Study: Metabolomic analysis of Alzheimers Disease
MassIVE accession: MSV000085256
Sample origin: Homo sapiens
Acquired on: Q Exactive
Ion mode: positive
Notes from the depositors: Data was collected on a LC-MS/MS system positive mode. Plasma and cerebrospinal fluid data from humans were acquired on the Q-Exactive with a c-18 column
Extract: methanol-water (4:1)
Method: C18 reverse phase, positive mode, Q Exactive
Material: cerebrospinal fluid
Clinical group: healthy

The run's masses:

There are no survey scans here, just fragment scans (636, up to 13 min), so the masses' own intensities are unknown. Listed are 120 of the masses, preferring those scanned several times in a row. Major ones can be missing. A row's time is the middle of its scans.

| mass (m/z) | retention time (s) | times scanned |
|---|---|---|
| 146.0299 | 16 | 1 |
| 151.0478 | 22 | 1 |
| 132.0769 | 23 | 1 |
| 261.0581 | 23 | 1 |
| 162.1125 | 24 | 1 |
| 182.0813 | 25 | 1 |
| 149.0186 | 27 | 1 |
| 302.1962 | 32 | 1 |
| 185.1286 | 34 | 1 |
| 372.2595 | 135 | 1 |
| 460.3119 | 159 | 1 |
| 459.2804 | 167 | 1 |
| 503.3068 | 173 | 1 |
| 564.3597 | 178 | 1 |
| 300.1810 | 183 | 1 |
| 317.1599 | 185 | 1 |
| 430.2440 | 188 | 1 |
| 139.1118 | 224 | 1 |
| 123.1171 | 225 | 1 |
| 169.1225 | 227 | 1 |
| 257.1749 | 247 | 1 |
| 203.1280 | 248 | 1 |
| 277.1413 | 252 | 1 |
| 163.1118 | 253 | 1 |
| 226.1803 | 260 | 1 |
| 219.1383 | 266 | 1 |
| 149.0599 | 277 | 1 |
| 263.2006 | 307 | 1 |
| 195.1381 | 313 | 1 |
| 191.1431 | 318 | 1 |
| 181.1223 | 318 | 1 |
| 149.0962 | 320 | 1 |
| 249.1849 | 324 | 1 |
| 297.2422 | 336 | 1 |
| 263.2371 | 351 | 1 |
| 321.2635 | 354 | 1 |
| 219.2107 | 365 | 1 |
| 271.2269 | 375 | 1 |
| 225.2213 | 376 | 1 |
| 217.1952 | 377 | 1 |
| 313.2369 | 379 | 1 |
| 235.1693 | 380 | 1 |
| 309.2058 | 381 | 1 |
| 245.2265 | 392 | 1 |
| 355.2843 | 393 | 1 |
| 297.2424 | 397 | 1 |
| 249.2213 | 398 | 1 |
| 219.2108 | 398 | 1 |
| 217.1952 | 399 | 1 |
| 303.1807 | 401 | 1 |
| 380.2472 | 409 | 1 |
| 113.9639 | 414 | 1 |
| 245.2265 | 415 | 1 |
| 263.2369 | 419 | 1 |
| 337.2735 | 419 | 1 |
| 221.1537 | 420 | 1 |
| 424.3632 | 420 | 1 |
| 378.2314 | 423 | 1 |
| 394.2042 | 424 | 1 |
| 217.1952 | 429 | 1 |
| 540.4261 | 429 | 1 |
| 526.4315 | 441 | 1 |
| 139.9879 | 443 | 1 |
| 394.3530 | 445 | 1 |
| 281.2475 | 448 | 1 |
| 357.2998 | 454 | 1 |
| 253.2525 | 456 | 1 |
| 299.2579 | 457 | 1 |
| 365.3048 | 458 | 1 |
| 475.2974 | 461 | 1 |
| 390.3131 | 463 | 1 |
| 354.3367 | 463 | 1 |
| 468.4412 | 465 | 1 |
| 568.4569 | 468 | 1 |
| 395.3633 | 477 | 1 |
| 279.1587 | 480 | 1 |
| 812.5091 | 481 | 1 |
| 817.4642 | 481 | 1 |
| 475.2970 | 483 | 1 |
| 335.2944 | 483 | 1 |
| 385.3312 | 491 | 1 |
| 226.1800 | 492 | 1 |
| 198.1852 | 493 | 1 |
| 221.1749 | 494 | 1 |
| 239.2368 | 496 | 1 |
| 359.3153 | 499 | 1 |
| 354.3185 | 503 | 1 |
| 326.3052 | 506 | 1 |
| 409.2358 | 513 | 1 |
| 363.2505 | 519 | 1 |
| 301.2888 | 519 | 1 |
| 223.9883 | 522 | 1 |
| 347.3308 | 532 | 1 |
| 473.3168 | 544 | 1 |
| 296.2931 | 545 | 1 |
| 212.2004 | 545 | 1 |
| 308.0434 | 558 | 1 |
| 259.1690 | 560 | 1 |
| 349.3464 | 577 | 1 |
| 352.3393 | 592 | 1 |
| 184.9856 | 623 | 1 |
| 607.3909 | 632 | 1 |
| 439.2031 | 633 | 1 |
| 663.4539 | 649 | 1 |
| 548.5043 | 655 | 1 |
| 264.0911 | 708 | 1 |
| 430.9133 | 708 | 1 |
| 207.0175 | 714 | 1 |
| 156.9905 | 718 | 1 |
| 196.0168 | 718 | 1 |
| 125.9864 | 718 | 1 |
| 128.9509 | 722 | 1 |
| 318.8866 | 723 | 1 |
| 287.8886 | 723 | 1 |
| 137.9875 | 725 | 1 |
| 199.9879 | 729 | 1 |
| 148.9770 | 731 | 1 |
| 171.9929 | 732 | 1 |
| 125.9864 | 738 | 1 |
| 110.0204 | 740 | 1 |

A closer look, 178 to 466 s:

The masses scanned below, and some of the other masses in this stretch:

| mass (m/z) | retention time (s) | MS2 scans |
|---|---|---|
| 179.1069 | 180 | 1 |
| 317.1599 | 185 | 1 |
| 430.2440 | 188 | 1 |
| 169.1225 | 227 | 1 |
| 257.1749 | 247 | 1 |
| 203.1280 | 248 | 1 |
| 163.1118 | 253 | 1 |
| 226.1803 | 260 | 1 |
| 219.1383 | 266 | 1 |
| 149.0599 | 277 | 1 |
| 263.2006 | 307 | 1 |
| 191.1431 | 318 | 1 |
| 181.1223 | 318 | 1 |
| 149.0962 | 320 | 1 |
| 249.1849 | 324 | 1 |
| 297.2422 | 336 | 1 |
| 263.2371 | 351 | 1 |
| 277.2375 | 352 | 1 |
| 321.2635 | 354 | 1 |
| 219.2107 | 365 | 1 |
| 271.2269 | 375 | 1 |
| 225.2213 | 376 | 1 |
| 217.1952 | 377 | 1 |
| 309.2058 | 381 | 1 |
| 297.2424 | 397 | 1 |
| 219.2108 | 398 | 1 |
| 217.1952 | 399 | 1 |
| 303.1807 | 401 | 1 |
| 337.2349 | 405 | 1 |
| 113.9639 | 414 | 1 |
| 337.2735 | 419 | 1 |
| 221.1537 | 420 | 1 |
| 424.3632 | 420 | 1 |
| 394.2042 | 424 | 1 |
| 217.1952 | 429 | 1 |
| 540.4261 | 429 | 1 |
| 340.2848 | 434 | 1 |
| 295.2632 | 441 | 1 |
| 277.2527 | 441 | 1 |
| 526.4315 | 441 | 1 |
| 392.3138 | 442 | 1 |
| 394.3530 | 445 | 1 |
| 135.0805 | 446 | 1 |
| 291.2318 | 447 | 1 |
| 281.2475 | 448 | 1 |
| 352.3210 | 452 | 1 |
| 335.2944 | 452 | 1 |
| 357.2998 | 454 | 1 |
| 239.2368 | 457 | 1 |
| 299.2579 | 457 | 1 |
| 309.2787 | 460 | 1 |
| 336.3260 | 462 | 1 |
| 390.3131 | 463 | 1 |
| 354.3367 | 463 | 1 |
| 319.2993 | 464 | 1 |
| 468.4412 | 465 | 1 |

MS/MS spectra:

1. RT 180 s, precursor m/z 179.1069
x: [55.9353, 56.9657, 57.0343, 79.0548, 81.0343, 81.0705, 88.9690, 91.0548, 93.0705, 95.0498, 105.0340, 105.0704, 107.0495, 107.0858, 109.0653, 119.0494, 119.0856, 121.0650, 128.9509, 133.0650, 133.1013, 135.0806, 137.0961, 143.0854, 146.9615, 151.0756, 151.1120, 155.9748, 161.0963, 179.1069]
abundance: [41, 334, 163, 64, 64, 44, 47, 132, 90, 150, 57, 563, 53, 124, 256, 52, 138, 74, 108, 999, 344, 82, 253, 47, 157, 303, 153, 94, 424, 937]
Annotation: Ion C11H15O2+, likely [M+H]+ of C11H14O2; structure open.
Candidates, with the chance of each: Loliolide, CC1(C)CC(O)CC2(C)OC(=O)C=C12 as [M+H-H2O]+: 19%; 4a,7-dimethyl-6,8a-dihydro-5H-chromen-2-one, CC1=CC2OC(=O)C=CC2(C)CC1 as [M+H]+: 4%; something else: 77%
Fragment ions: 179.1069 = C11H15O2+ precursor; 161.0963 = C11H13O+ (H2O lost); 151.1120 = C10H15O+ (CO lost); 151.0756 = C9H11O2+ (C2H4 lost); 143.0854 = C11H11+ (2 H2O lost); 137.0961 = C9H13O+ (C2H2O lost); 135.0806 = C9H11O+ (C2H4O lost); 133.1013 = C10H13+ (CH2O2 lost); 133.0650 = C9H9O+ (C2H6O lost); 121.0650 = C8H9O+ (C3H6O lost); 119.0856 = C9H11+ (C2H4O2 lost); 119.0494 = C8H7O+ (C3H8O lost); 109.0653 = C7H9O+ (C4H6O lost); 107.0858 = C8H11+ (C3H4O2 lost); 107.0495 = C7H7O+ (C4H8O lost); 105.0704 = C8H9+ (C3H6O2 lost); 105.0340 = C7H5O+ (C4H10O lost); 95.0498 = C6H7O+ (C5H8O lost); 93.0705 = C7H9+ (C4H6O2 lost); 91.0548 = C7H7+ (C4H8O2 lost); 81.0705 = C6H9+ (C5H6O2 lost); 81.0343 = C5H5O+ (C6H10O lost); 79.0548 = C6H7+ (C5H8O2 lost); 57.0343 = C3H5O+ (C8H10O lost)

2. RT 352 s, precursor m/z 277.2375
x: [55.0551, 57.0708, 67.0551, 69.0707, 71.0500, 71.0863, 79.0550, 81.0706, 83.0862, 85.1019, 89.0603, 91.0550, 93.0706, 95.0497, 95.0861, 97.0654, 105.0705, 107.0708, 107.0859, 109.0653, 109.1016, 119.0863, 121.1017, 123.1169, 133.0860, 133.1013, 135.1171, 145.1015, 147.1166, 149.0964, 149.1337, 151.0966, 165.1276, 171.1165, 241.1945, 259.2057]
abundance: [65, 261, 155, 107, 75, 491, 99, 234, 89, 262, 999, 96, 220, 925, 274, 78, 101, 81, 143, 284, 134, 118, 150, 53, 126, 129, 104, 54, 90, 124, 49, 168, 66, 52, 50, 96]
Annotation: [M+H]+ of C15H32O4; best candidate, uncertain: 2-[2-(2-nonoxyethoxy)ethoxy]ethanol, CCCCCCCCCOCCOCCOCCO. Likely class: Organooxygen compounds.
Candidates for C15H32O4 [M+H]+, with the chance of each: 2-[2-(2-nonoxyethoxy)ethoxy]ethanol, CCCCCCCCCOCCOCCOCCO: 62%; something else: 38%
Fragment ions: 151.0966 = C6H15O4+ (C9H18 lost); 149.1337 = C11H17+; 147.1166 = C11H15+; 135.1171 = C10H15+; 133.1013 = C10H13+; 123.1169 = C9H15+; 121.1017 = C9H13+; 119.0863 = C9H11+; 109.1016 = C8H13+; 109.0653 = C7H9O+; 107.0859 = C8H11+; 107.0708 = C4H11O3+ (C11H22O lost); 105.0705 = C8H9+; 97.0654 = C6H9O+; 95.0861 = C7H11+; 95.0497 = C6H7O+; 93.0706 = C7H9+; 91.0550 = C7H7+; 85.1019 = C6H13+ (C9H20O4 lost); 83.0862 = C6H11+; 81.0706 = C6H9+; 79.0550 = C6H7+; 71.0863 = C5H11+; 71.0500 = C4H7O+; 69.0707 = C5H9+; 67.0551 = C5H7+; 57.0708 = C4H9+; 55.0551 = C4H7+

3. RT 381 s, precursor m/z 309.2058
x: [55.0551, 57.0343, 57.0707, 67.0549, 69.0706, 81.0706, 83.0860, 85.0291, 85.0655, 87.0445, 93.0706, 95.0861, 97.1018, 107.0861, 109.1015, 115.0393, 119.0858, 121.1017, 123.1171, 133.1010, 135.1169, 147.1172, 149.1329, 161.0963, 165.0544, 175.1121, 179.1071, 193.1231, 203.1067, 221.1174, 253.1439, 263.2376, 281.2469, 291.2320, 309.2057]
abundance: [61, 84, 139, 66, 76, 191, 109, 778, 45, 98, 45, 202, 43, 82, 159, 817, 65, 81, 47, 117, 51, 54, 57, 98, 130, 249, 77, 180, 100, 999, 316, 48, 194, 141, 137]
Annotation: Ion C18H29O4+, likely [M+H]+ of C18H28O4; structure open.
Fragment ions: 309.2057 = C18H29O4+ precursor; 253.1439 = C14H21O4+ (C4H8 lost); 221.1174 = C13H17O3+ (C5H12O lost); 193.1231 = C12H17O2+ (C6H12O2 lost); 179.1071 = C11H15O2+ (C7H14O2 lost); 175.1121 = C12H15O+ (C6H14O3 lost); 165.0544 = C9H9O3+ (C9H20O lost); 161.0963 = C11H13O+ (C7H16O3 lost); 149.1329 = C11H17+ (C7H12O4 lost); 147.1172 = C11H15+ (C7H14O4 lost); 135.1169 = C10H15+ (C8H14O4 lost); 133.1010 = C10H13+ (C8H16O4 lost); 123.1171 = C9H15+ (C9H14O4 lost); 121.1017 = C9H13+ (C9H16O4 lost); 119.0858 = C9H11+ (C9H18O4 lost); 115.0393 = C5H7O3+ (C13H22O lost); 109.1015 = C8H13+; 107.0861 = C8H11+; 97.1018 = C7H13+; 95.0861 = C7H11+; 93.0706 = C7H9+; 87.0445 = C4H7O2+; 85.0655 = C5H9O+; 85.0291 = C4H5O2+; 83.0860 = C6H11+; 81.0706 = C6H9+; 69.0706 = C5H9+; 67.0549 = C5H7+; 57.0707 = C4H9+; 57.0343 = C3H5O+; 55.0551 = C4H7+

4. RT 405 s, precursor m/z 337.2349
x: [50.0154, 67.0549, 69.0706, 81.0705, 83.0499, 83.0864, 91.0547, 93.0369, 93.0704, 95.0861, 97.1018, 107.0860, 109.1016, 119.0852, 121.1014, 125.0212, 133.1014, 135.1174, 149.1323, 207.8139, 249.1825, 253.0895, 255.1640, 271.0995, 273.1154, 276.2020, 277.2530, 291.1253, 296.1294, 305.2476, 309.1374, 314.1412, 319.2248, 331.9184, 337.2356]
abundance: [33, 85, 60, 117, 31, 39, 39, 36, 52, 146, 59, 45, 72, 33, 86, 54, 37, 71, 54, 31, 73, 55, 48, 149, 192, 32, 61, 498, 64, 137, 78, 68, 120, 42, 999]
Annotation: The ion is C18H34NaO4+. This ion alone may not settle the call.

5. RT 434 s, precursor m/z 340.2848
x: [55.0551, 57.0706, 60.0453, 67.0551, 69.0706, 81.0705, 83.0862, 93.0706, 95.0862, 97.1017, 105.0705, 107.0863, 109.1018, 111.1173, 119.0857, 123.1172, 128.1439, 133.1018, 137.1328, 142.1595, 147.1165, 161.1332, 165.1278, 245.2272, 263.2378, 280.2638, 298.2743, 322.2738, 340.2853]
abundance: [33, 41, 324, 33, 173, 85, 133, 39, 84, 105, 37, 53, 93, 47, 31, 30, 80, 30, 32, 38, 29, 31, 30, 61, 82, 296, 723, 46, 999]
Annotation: Ion C20H38NO3+, likely [M+H]+ of C20H37NO3; structure open. Likely class: Fatty Acyls.
Fragment ions: 340.2853 = C20H38NO3+ precursor; 298.2743 = C18H36NO2+ (C2H2O lost); 280.2638 = C18H34NO+ (C2H4O2 lost); 263.2378 = C18H31O+ (C2H7NO2 lost); 245.2272 = C18H29+; 165.1278 = C11H17O+ (C9H21NO2 lost); 161.1332 = C12H17+; 147.1165 = C11H15+; 142.1595 = C9H20N+ (C11H18O3 lost); 137.1328 = C10H17+; 133.1018 = C10H13+; 128.1439 = C8H18N+; 123.1172 = C9H15+; 119.0857 = C9H11+; 111.1173 = C8H15+; 109.1018 = C8H13+; 107.0863 = C8H11+; 105.0705 = C8H9+; 97.1017 = C7H13+; 95.0862 = C7H11+; 93.0706 = C7H9+; 83.0862 = C6H11+; 81.0705 = C6H9+; 69.0706 = C5H9+; 67.0551 = C5H7+; 60.0453 = C2H6NO+; 57.0706 = C4H9+; 55.0551 = C4H7+

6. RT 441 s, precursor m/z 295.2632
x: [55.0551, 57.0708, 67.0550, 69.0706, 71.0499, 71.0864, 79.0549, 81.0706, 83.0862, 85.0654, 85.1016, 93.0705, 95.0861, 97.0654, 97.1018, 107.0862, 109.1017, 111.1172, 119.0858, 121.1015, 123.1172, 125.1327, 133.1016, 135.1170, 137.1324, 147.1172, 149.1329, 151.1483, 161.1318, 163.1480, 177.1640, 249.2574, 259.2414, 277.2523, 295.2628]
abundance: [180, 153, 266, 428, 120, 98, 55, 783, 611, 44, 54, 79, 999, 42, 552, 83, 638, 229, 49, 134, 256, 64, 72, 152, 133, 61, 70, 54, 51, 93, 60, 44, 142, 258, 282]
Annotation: The ion is C19H35O2+. Likely class: Fatty Acyls.
Fragment ions: 295.2628 = C19H35O2+ precursor; 177.1640 = C13H21+ (C6H14O2 lost); 163.1480 = C12H19+ (C7H16O2 lost); 151.1483 = C11H19+ (C8H16O2 lost); 149.1329 = C11H17+ (C8H18O2 lost); 147.1172 = C11H15+; 137.1324 = C10H17+ (C9H18O2 lost); 135.1170 = C10H15+ (C9H20O2 lost); 133.1016 = C10H13+; 125.1327 = C9H17+ (C10H18O2 lost); 123.1172 = C9H15+ (C10H20O2 lost); 121.1015 = C9H13+ (C10H22O2 lost); 119.0858 = C9H11+; 111.1172 = C8H15+ (C11H20O2 lost); 109.1017 = C8H13+ (C11H22O2 lost); 107.0862 = C8H11+ (C11H24O2 lost); 97.1018 = C7H13+ (C12H22O2 lost); 97.0654 = C6H9O+ (C13H26O lost); 95.0861 = C7H11+; 93.0705 = C7H9+; 85.1016 = C6H13+; 85.0654 = C5H9O+; 83.0862 = C6H11+; 81.0706 = C6H9+; 79.0549 = C6H7+; 71.0864 = C5H11+; 71.0499 = C4H7O+; 69.0706 = C5H9+; 67.0550 = C5H7+; 57.0708 = C4H9+; 55.0551 = C4H7+

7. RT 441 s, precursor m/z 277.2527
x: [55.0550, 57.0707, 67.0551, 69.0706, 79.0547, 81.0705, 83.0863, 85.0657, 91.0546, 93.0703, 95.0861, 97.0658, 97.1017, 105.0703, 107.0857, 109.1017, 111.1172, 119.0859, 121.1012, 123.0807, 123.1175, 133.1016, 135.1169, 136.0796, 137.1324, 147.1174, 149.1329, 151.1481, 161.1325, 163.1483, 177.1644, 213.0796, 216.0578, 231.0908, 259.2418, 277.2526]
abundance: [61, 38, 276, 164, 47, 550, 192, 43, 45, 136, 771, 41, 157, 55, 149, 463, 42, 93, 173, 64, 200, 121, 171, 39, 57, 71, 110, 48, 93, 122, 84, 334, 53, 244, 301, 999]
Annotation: The ion is C19H33O+.
Fragment ions: 277.2526 = C19H33O+ precursor; 177.1644 = C13H21+ (C6H12O lost); 163.1483 = C12H19+ (C7H14O lost); 161.1325 = C12H17+ (C7H16O lost); 151.1481 = C11H19+ (C8H14O lost); 149.1329 = C11H17+ (C8H16O lost); 147.1174 = C11H15+ (C8H18O lost); 137.1324 = C10H17+ (C9H16O lost); 135.1169 = C10H15+ (C9H18O lost); 133.1016 = C10H13+ (C9H20O lost); 123.1175 = C9H15+ (C10H18O lost); 123.0807 = C8H11O+ (C11H22 lost); 121.1012 = C9H13+ (C10H20O lost); 119.0859 = C9H11+ (C10H22O lost); 111.1172 = C8H15+ (C11H18O lost); 109.1017 = C8H13+ (C11H20O lost); 107.0857 = C8H11+ (C11H22O lost); 105.0703 = C8H9+ (C11H24O lost); 97.1017 = C7H13+ (C12H20O lost); 97.0658 = C6H9O+ (C13H24 lost); 95.0861 = C7H11+ (C12H22O lost); 93.0703 = C7H9+ (C12H24O lost); 91.0546 = C7H7+ (C12H26O lost); 85.0657 = C5H9O+ (C14H24 lost); 83.0863 = C6H11+ (C13H22O lost); 81.0705 = C6H9+ (C13H24O lost); 79.0547 = C6H7+ (C13H26O lost); 69.0706 = C5H9+; 67.0551 = C5H7+; 57.0707 = C4H9+; 55.0550 = C4H7+

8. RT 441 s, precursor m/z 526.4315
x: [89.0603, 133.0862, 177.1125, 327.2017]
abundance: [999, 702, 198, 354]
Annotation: Ion C27H60NO8+, likely [M+NH4]+ of C27H56O8; structure open. Likely class: Organooxygen compounds.
Candidates for C27H56O8 [M+NH4]+, with the chance of each: CCCCCCCCCCCCCOCCOCCOCCOCCOCCOCCOCCO: 19%; CCCCCCCCCCCC(C)OCCOCCOCCOCCOCCOCCOCCO (in silico): 10%; something else: 71%
Fragment ions: 327.2017 = C14H31O8+ (C13H29N lost)

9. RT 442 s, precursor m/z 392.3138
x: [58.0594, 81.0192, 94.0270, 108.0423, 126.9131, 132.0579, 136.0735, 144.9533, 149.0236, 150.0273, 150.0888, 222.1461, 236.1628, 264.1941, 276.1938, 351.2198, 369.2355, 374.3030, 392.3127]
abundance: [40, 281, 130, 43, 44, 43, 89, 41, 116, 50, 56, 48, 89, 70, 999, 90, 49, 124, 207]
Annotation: Ion C22H43NNaO3+, likely [M+Na]+ of C22H43NO3; structure open.
Fragment ions: 392.3127 = C22H43NNaO3+ precursor; 276.1938 = C15H27NNaO2+ (C7H16O lost); 264.1941 = C14H27NNaO2+ (C8H16O lost); 236.1628 = C12H23NNaO2+ (C10H20O lost); 150.0888 = C7H13NNaO+; 136.0735 = C6H11NNaO+; 108.0423 = C4H7NNaO+; 94.0270 = C3H5NNaO+

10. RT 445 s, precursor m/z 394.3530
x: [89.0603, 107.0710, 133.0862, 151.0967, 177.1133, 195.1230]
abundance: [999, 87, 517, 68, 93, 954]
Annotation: Ion C21H48NO5+, likely [M+NH4]+ of C21H44O5; structure open. Likely class: Organooxygen compounds.
Candidates for C21H44O5 [M+NH4]+, with the chance of each: 2-[2-[2-(2-tridecoxyethoxy)ethoxy]ethoxy]ethanol, CCCCCCCCCCCCCOCCOCCOCCOCCO: 13%; 2-[2-[2-(2-tridecan-7-yloxyethoxy)ethoxy]ethoxy]ethanol, CCCCCCC(CCCCCC)OCCOCCOCCOCCO: 6%; CCCCCCCCCCCC(C)OCCOCCOCCOCCO (in silico): 4%; something else: 77%
Fragment ions: 195.1230 = C8H19O5+ (C13H29N lost); 151.0967 = C6H15O4+; 107.0710 = C4H11O3+

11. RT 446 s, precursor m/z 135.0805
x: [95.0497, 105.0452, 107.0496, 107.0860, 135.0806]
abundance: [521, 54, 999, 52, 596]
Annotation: The ion is C9H11O+. Likely class: Phenol ethers.
Fragment ions: 135.0806 = C9H11O+ precursor; 107.0860 = C8H11+ (CO lost); 107.0496 = C7H7O+ (C2H4 lost); 95.0497 = C6H7O+ (C3H4 lost)

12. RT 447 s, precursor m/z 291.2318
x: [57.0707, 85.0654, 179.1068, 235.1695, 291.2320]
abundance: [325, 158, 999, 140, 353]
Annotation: Ion C19H31O2+, likely [M+H]+ of C19H30O2; structure open.
Candidates for C19H30O2 [M+H]+, with the chance of each: 1-(3,5-ditert-butyl-4-hydroxyphenyl)pentan-1-one, CCCCC(=O)c1cc(C(C)(C)C)c(O)c(C(C)(C)C)c1: 10%; something else: 90%
Fragment ions: 291.2320 = C19H31O2+ precursor; 235.1695 = C15H23O2+ (C4H8 lost); 179.1068 = C11H15O2+ (C8H16 lost); 85.0654 = C5H9O+; 57.0707 = C4H9+

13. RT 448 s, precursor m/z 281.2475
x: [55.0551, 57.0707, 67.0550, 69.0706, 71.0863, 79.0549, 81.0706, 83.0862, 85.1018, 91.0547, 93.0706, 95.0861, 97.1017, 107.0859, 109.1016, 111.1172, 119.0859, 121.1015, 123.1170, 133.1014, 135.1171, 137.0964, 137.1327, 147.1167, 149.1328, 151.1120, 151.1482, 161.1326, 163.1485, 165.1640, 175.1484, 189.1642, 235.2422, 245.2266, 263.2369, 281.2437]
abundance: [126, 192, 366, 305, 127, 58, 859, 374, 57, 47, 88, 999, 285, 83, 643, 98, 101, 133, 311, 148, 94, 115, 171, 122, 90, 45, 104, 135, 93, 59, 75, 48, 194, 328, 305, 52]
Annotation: The ion is C18H33O2+. Likely class: Fatty Acyls.
Fragment ions: 245.2266 = C18H29+ (2 H2O lost); 235.2422 = C17H31+ (CH2O2 lost); 165.1640 = C12H21+ (C6H12O2 lost); 163.1485 = C12H19+ (C6H14O2 lost); 151.1482 = C11H19+ (C7H14O2 lost); 151.1120 = C10H15O+ (C8H18O lost); 149.1328 = C11H17+ (C7H16O2 lost); 147.1167 = C11H15+; 137.1327 = C10H17+ (C8H16O2 lost); 137.0964 = C9H13O+ (C9H20O lost); 135.1171 = C10H15+ (C8H18O2 lost); 133.1014 = C10H13+; 123.1170 = C9H15+ (C9H18O2 lost); 121.1015 = C9H13+ (C9H20O2 lost); 119.0859 = C9H11+; 111.1172 = C8H15+ (C10H18O2 lost); 109.1016 = C8H13+ (C10H20O2 lost); 107.0859 = C8H11+ (C10H22O2 lost); 97.1017 = C7H13+ (C11H20O2 lost); 95.0861 = C7H11+ (C11H22O2 lost); 93.0706 = C7H9+ (C11H24O2 lost); 91.0547 = C7H7+; 85.1018 = C6H13+ (C12H20O2 lost); 83.0862 = C6H11+ (C12H22O2 lost); 81.0706 = C6H9+; 79.0549 = C6H7+; 71.0863 = C5H11+; 69.0706 = C5H9+; 67.0550 = C5H7+; 57.0707 = C4H9+; 55.0551 = C4H7+

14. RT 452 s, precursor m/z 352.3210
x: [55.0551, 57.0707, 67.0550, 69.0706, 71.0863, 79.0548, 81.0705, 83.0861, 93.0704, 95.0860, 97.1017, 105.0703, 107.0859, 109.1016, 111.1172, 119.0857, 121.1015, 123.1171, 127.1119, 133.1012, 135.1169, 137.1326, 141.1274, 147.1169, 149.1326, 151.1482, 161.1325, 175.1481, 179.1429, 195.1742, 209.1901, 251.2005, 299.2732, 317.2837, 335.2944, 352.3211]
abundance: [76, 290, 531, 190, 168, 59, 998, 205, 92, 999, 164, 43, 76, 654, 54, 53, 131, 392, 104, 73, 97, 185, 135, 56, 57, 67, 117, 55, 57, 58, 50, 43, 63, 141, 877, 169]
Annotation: A weak lead: FA 22:3, C22H38O2, [M+NH4]+.
Fragment ions: 352.3211 = C22H42NO2+ precursor; 209.1901 = C14H25O+ (C8H17NO lost); 195.1742 = C13H23O+ (C9H19NO lost); 179.1429 = C12H19O+ (C10H23NO lost); 175.1481 = C13H19+; 161.1325 = C12H17+; 151.1482 = C11H19+; 149.1326 = C11H17+; 147.1169 = C11H15+; 141.1274 = C9H17O+; 137.1326 = C10H17+; 135.1169 = C10H15+; 133.1012 = C10H13+; 127.1119 = C8H15O+; 123.1171 = C9H15+; 121.1015 = C9H13+; 119.0857 = C9H11+; 111.1172 = C8H15+; 109.1016 = C8H13+; 107.0859 = C8H11+; 105.0703 = C8H9+; 97.1017 = C7H13+; 95.0860 = C7H11+; 93.0704 = C7H9+; 83.0861 = C6H11+; 81.0705 = C6H9+; 79.0548 = C6H7+; 71.0863 = C5H11+; 69.0706 = C5H9+; 67.0550 = C5H7+; 57.0707 = C4H9+; 55.0551 = C4H7+

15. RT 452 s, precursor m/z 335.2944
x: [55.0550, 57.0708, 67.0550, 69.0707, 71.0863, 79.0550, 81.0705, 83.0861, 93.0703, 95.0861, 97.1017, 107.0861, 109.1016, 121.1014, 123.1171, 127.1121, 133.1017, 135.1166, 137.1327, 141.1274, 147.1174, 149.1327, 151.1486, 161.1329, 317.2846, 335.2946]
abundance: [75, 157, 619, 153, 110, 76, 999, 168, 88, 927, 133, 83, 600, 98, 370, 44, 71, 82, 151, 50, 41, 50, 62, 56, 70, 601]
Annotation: Elutes with scan 14, and the two masses fit one molecule, C22H38O2, as [M+NH4]+ there and [M+H]+ here. The ion is then C22H39O2+.
Fragment ions: 335.2946 = C22H39O2+ precursor; 317.2846 = C22H37O+ (H2O lost); 161.1329 = C12H17+ (C10H22O2 lost); 151.1486 = C11H19+ (C11H20O2 lost); 149.1327 = C11H17+ (C11H22O2 lost); 147.1174 = C11H15+ (C11H24O2 lost); 141.1274 = C9H17O+ (C13H22O lost); 137.1327 = C10H17+ (C12H22O2 lost); 135.1166 = C10H15+; 133.1017 = C10H13+; 127.1121 = C8H15O+; 123.1171 = C9H15+; 121.1014 = C9H13+; 109.1016 = C8H13+; 107.0861 = C8H11+; 97.1017 = C7H13+; 95.0861 = C7H11+; 93.0703 = C7H9+; 83.0861 = C6H11+; 81.0705 = C6H9+; 79.0550 = C6H7+; 71.0863 = C5H11+; 69.0707 = C5H9+; 67.0550 = C5H7+; 57.0708 = C4H9+; 55.0550 = C4H7+

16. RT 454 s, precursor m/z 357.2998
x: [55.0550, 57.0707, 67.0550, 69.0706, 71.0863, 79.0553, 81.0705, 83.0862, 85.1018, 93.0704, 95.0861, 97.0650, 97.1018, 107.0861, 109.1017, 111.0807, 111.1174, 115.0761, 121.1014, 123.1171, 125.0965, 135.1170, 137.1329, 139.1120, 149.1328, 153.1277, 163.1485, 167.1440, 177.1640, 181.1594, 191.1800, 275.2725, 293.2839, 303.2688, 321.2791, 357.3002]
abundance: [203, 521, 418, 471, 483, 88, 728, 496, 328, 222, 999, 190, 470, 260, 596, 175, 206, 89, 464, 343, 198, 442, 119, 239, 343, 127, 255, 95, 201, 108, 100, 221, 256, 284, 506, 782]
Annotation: [M+H]+ of MG 18:1, C21H40O4.
Fragment ions: 357.3002 = C21H41O4+ precursor; 321.2791 = C21H37O2+ (2 H2O lost); 303.2688 = C21H35O+ (3 H2O lost); 191.1800 = C14H23+; 181.1594 = C12H21O+ (C9H20O3 lost); 177.1640 = C13H21+; 167.1440 = C11H19O+ (C10H22O3 lost); 163.1485 = C12H19+; 153.1277 = C10H17O+; 149.1328 = C11H17+; 139.1120 = C9H15O+; 137.1329 = C10H17+; 135.1170 = C10H15+; 125.0965 = C8H13O+; 123.1171 = C9H15+; 121.1014 = C9H13+; 115.0761 = C6H11O2+; 111.1174 = C8H15+; 111.0807 = C7H11O+; 109.1017 = C8H13+; 107.0861 = C8H11+; 97.1018 = C7H13+; 97.0650 = C6H9O+; 95.0861 = C7H11+; 93.0704 = C7H9+; 85.1018 = C6H13+; 83.0862 = C6H11+; 81.0705 = C6H9+; 79.0553 = C6H7+; 71.0863 = C5H11+; 69.0706 = C5H9+; 67.0550 = C5H7+; 57.0707 = C4H9+; 55.0550 = C4H7+

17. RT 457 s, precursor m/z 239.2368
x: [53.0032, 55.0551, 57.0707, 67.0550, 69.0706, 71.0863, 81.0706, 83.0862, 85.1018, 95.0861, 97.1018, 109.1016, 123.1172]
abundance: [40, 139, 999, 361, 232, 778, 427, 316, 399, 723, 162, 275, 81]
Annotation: The ion is C16H31O+. Likely class: Fatty Acyls.
Fragment ions: 123.1172 = C9H15+ (C7H16O lost); 109.1016 = C8H13+ (C8H18O lost); 97.1018 = C7H13+ (C9H18O lost); 95.0861 = C7H11+ (C9H20O lost); 85.1018 = C6H13+ (C10H18O lost); 83.0862 = C6H11+ (C10H20O lost); 81.0706 = C6H9+ (C10H22O lost); 71.0863 = C5H11+ (C11H20O lost); 69.0706 = C5H9+ (C11H22O lost); 67.0550 = C5H7+ (C11H24O lost); 57.0707 = C4H9+ (C12H22O lost); 55.0551 = C4H7+ (C12H24O lost)

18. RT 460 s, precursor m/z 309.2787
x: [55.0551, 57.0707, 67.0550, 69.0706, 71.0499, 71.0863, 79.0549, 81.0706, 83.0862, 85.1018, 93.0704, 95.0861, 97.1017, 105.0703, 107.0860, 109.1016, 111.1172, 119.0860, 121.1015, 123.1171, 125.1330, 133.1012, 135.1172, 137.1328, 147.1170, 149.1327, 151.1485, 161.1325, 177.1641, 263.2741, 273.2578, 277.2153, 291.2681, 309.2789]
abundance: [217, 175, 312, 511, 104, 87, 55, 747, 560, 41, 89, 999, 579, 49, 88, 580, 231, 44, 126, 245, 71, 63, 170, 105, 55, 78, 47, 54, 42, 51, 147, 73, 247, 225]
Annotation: The ion is C20H37O2+. Likely class: Fatty Acyls.
Fragment ions: 309.2789 = C20H37O2+ precursor; 273.2578 = C20H33+ (2 H2O lost); 263.2741 = C19H35+ (CH2O2 lost); 177.1641 = C13H21+ (C7H16O2 lost); 161.1325 = C12H17+; 151.1485 = C11H19+ (C9H18O2 lost); 149.1327 = C11H17+ (C9H20O2 lost); 147.1170 = C11H15+; 137.1328 = C10H17+ (C10H20O2 lost); 135.1172 = C10H15+ (C10H22O2 lost); 133.1012 = C10H13+; 125.1330 = C9H17+ (C11H20O2 lost); 123.1171 = C9H15+ (C11H22O2 lost); 121.1015 = C9H13+ (C11H24O2 lost); 119.0860 = C9H11+; 111.1172 = C8H15+ (C12H22O2 lost); 109.1016 = C8H13+; 107.0860 = C8H11+; 105.0703 = C8H9+; 97.1017 = C7H13+; 95.0861 = C7H11+; 93.0704 = C7H9+; 85.1018 = C6H13+; 83.0862 = C6H11+; 81.0706 = C6H9+; 79.0549 = C6H7+; 71.0863 = C5H11+; 71.0499 = C4H7O+; 69.0706 = C5H9+; 67.0550 = C5H7+; 57.0707 = C4H9+; 55.0551 = C4H7+

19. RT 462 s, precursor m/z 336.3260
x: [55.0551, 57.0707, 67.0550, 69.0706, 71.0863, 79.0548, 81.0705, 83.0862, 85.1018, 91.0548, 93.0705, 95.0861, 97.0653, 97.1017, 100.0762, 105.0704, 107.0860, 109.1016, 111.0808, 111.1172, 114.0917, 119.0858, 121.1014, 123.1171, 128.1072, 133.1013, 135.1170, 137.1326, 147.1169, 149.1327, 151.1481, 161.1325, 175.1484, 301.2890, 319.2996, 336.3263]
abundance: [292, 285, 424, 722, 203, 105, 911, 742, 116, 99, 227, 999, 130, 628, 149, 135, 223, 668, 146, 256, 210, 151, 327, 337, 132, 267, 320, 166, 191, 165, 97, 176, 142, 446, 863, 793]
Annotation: Ion C22H42NO+, likely [M+H]+ of C22H41NO; structure open.
Fragment ions: 336.3263 = C22H42NO+ precursor; 175.1484 = C13H19+; 161.1325 = C12H17+; 151.1481 = C11H19+ (C11H23NO lost); 149.1327 = C11H17+ (C11H25NO lost); 147.1169 = C11H15+; 137.1326 = C10H17+ (C12H25NO lost); 135.1170 = C10H15+; 133.1013 = C10H13+; 128.1072 = C7H14NO+; 123.1171 = C9H15+; 121.1014 = C9H13+; 119.0858 = C9H11+; 114.0917 = C6H12NO+; 111.1172 = C8H15+; 111.0808 = C7H11O+; 109.1016 = C8H13+; 107.0860 = C8H11+; 105.0704 = C8H9+; 100.0762 = C5H10NO+; 97.1017 = C7H13+; 97.0653 = C6H9O+; 95.0861 = C7H11+; 93.0705 = C7H9+; 91.0548 = C7H7+; 85.1018 = C6H13+; 83.0862 = C6H11+; 81.0705 = C6H9+; 79.0548 = C6H7+; 71.0863 = C5H11+; 69.0706 = C5H9+; 67.0550 = C5H7+; 57.0707 = C4H9+; 55.0551 = C4H7+

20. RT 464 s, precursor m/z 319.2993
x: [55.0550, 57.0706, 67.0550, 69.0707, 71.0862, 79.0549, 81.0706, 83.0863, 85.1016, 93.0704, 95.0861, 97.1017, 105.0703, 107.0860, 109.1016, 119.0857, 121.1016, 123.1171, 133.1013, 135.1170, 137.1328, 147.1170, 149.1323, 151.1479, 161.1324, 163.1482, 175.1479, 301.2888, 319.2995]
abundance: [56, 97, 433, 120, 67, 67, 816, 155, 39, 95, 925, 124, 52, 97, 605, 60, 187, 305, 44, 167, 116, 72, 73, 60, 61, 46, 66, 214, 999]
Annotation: Appears at about the same time as scan 19, and together they fit one molecule, C22H41NO, as [M+H]+ there and [M+H-NH3]+ here. The ion is then C22H39O+.
Fragment ions: 319.2995 = C22H39O+ precursor; 175.1479 = C13H19+ (C9H20O lost); 163.1482 = C12H19+ (C10H20O lost); 161.1324 = C12H17+ (C10H22O lost); 151.1479 = C11H19+ (C11H20O lost); 149.1323 = C11H17+ (C11H22O lost); 147.1170 = C11H15+ (C11H24O lost); 137.1328 = C10H17+ (C12H22O lost); 135.1170 = C10H15+ (C12H24O lost); 133.1013 = C10H13+ (C12H26O lost); 123.1171 = C9H15+ (C13H24O lost); 121.1016 = C9H13+ (C13H26O lost); 119.0857 = C9H11+; 109.1016 = C8H13+; 107.0860 = C8H11+; 105.0703 = C8H9+; 97.1017 = C7H13+; 95.0861 = C7H11+; 93.0704 = C7H9+; 85.1016 = C6H13+; 83.0863 = C6H11+; 81.0706 = C6H9+; 79.0549 = C6H7+; 71.0862 = C5H11+; 69.0707 = C5H9+; 67.0550 = C5H7+; 57.0706 = C4H9+; 55.0550 = C4H7+

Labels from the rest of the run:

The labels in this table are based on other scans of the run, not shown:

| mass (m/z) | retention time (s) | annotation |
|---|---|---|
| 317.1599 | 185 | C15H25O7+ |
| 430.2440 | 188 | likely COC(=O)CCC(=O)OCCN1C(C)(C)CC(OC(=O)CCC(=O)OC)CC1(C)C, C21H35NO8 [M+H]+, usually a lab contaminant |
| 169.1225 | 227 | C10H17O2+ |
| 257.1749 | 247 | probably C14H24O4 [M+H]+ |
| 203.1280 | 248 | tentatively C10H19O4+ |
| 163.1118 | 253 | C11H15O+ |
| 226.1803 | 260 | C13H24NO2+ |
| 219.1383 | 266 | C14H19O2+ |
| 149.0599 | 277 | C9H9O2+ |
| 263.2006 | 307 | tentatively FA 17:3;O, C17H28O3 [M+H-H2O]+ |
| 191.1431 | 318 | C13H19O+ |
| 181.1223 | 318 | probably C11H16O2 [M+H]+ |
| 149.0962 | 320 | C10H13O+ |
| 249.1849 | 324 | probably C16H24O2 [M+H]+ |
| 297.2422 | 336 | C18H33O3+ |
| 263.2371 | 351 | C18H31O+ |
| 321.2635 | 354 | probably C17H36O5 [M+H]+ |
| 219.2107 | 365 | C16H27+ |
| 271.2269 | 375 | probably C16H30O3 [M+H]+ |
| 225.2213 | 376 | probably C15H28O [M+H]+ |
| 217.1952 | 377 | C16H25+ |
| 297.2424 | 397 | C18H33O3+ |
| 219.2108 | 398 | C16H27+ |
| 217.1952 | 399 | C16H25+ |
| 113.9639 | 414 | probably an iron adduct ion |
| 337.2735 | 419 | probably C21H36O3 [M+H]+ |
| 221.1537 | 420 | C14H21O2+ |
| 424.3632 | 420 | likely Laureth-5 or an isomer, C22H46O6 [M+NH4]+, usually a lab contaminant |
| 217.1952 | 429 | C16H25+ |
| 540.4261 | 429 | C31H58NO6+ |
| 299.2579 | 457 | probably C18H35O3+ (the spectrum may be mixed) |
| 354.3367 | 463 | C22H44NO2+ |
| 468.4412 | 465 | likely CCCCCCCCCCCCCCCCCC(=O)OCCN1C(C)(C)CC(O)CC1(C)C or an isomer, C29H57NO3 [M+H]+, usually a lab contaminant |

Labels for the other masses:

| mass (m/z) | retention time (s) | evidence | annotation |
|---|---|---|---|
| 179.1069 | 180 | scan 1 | probably C11H14O2 [M+H]+ |
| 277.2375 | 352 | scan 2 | tentatively 2-[2-(2-nonoxyethoxy)ethoxy]ethanol, C15H32O4 [M+H]+, usually a lab contaminant |
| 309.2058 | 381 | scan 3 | probably C18H28O4 [M+H]+ |
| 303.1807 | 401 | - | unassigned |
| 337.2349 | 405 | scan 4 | probably C18H34NaO4+ |
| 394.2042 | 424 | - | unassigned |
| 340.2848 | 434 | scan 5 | probably C20H37NO3 [M+H]+ |
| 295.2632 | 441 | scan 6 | C19H35O2+ |
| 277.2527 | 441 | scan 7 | C19H33O+ |
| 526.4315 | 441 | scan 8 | probably C27H56O8 [M+NH4]+, in a PEG-type series, so probably a contaminant |
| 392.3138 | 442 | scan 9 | probably C22H43NO3 [M+Na]+ |
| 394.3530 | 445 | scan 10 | probably C21H44O5 [M+NH4]+, in a PEG-type series, so probably a contaminant |
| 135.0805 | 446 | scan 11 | C9H11O+ |
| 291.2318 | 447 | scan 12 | probably C19H30O2 [M+H]+ |
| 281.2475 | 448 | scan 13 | C18H33O2+ |
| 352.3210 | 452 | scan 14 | tentatively FA 22:3, C22H38O2 [M+NH4]+ |
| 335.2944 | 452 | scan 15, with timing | probably [M+H]+ of the molecule that gives 352.3210 (tentatively FA 22:3) |
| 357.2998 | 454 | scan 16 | MG 18:1, C21H40O4 [M+H]+ |
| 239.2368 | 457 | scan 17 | C16H31O+ |
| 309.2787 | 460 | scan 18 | C20H37O2+ |
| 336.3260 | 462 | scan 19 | probably C22H41NO [M+H]+ |
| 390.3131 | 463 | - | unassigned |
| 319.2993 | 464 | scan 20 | C22H39O+ |

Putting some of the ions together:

- At 452 s, 2 masses probably come from one molecule, tentatively FA 22:3 (C22H38O2): 352.3210 [M+NH4]+ and 335.2944 [M+H]+.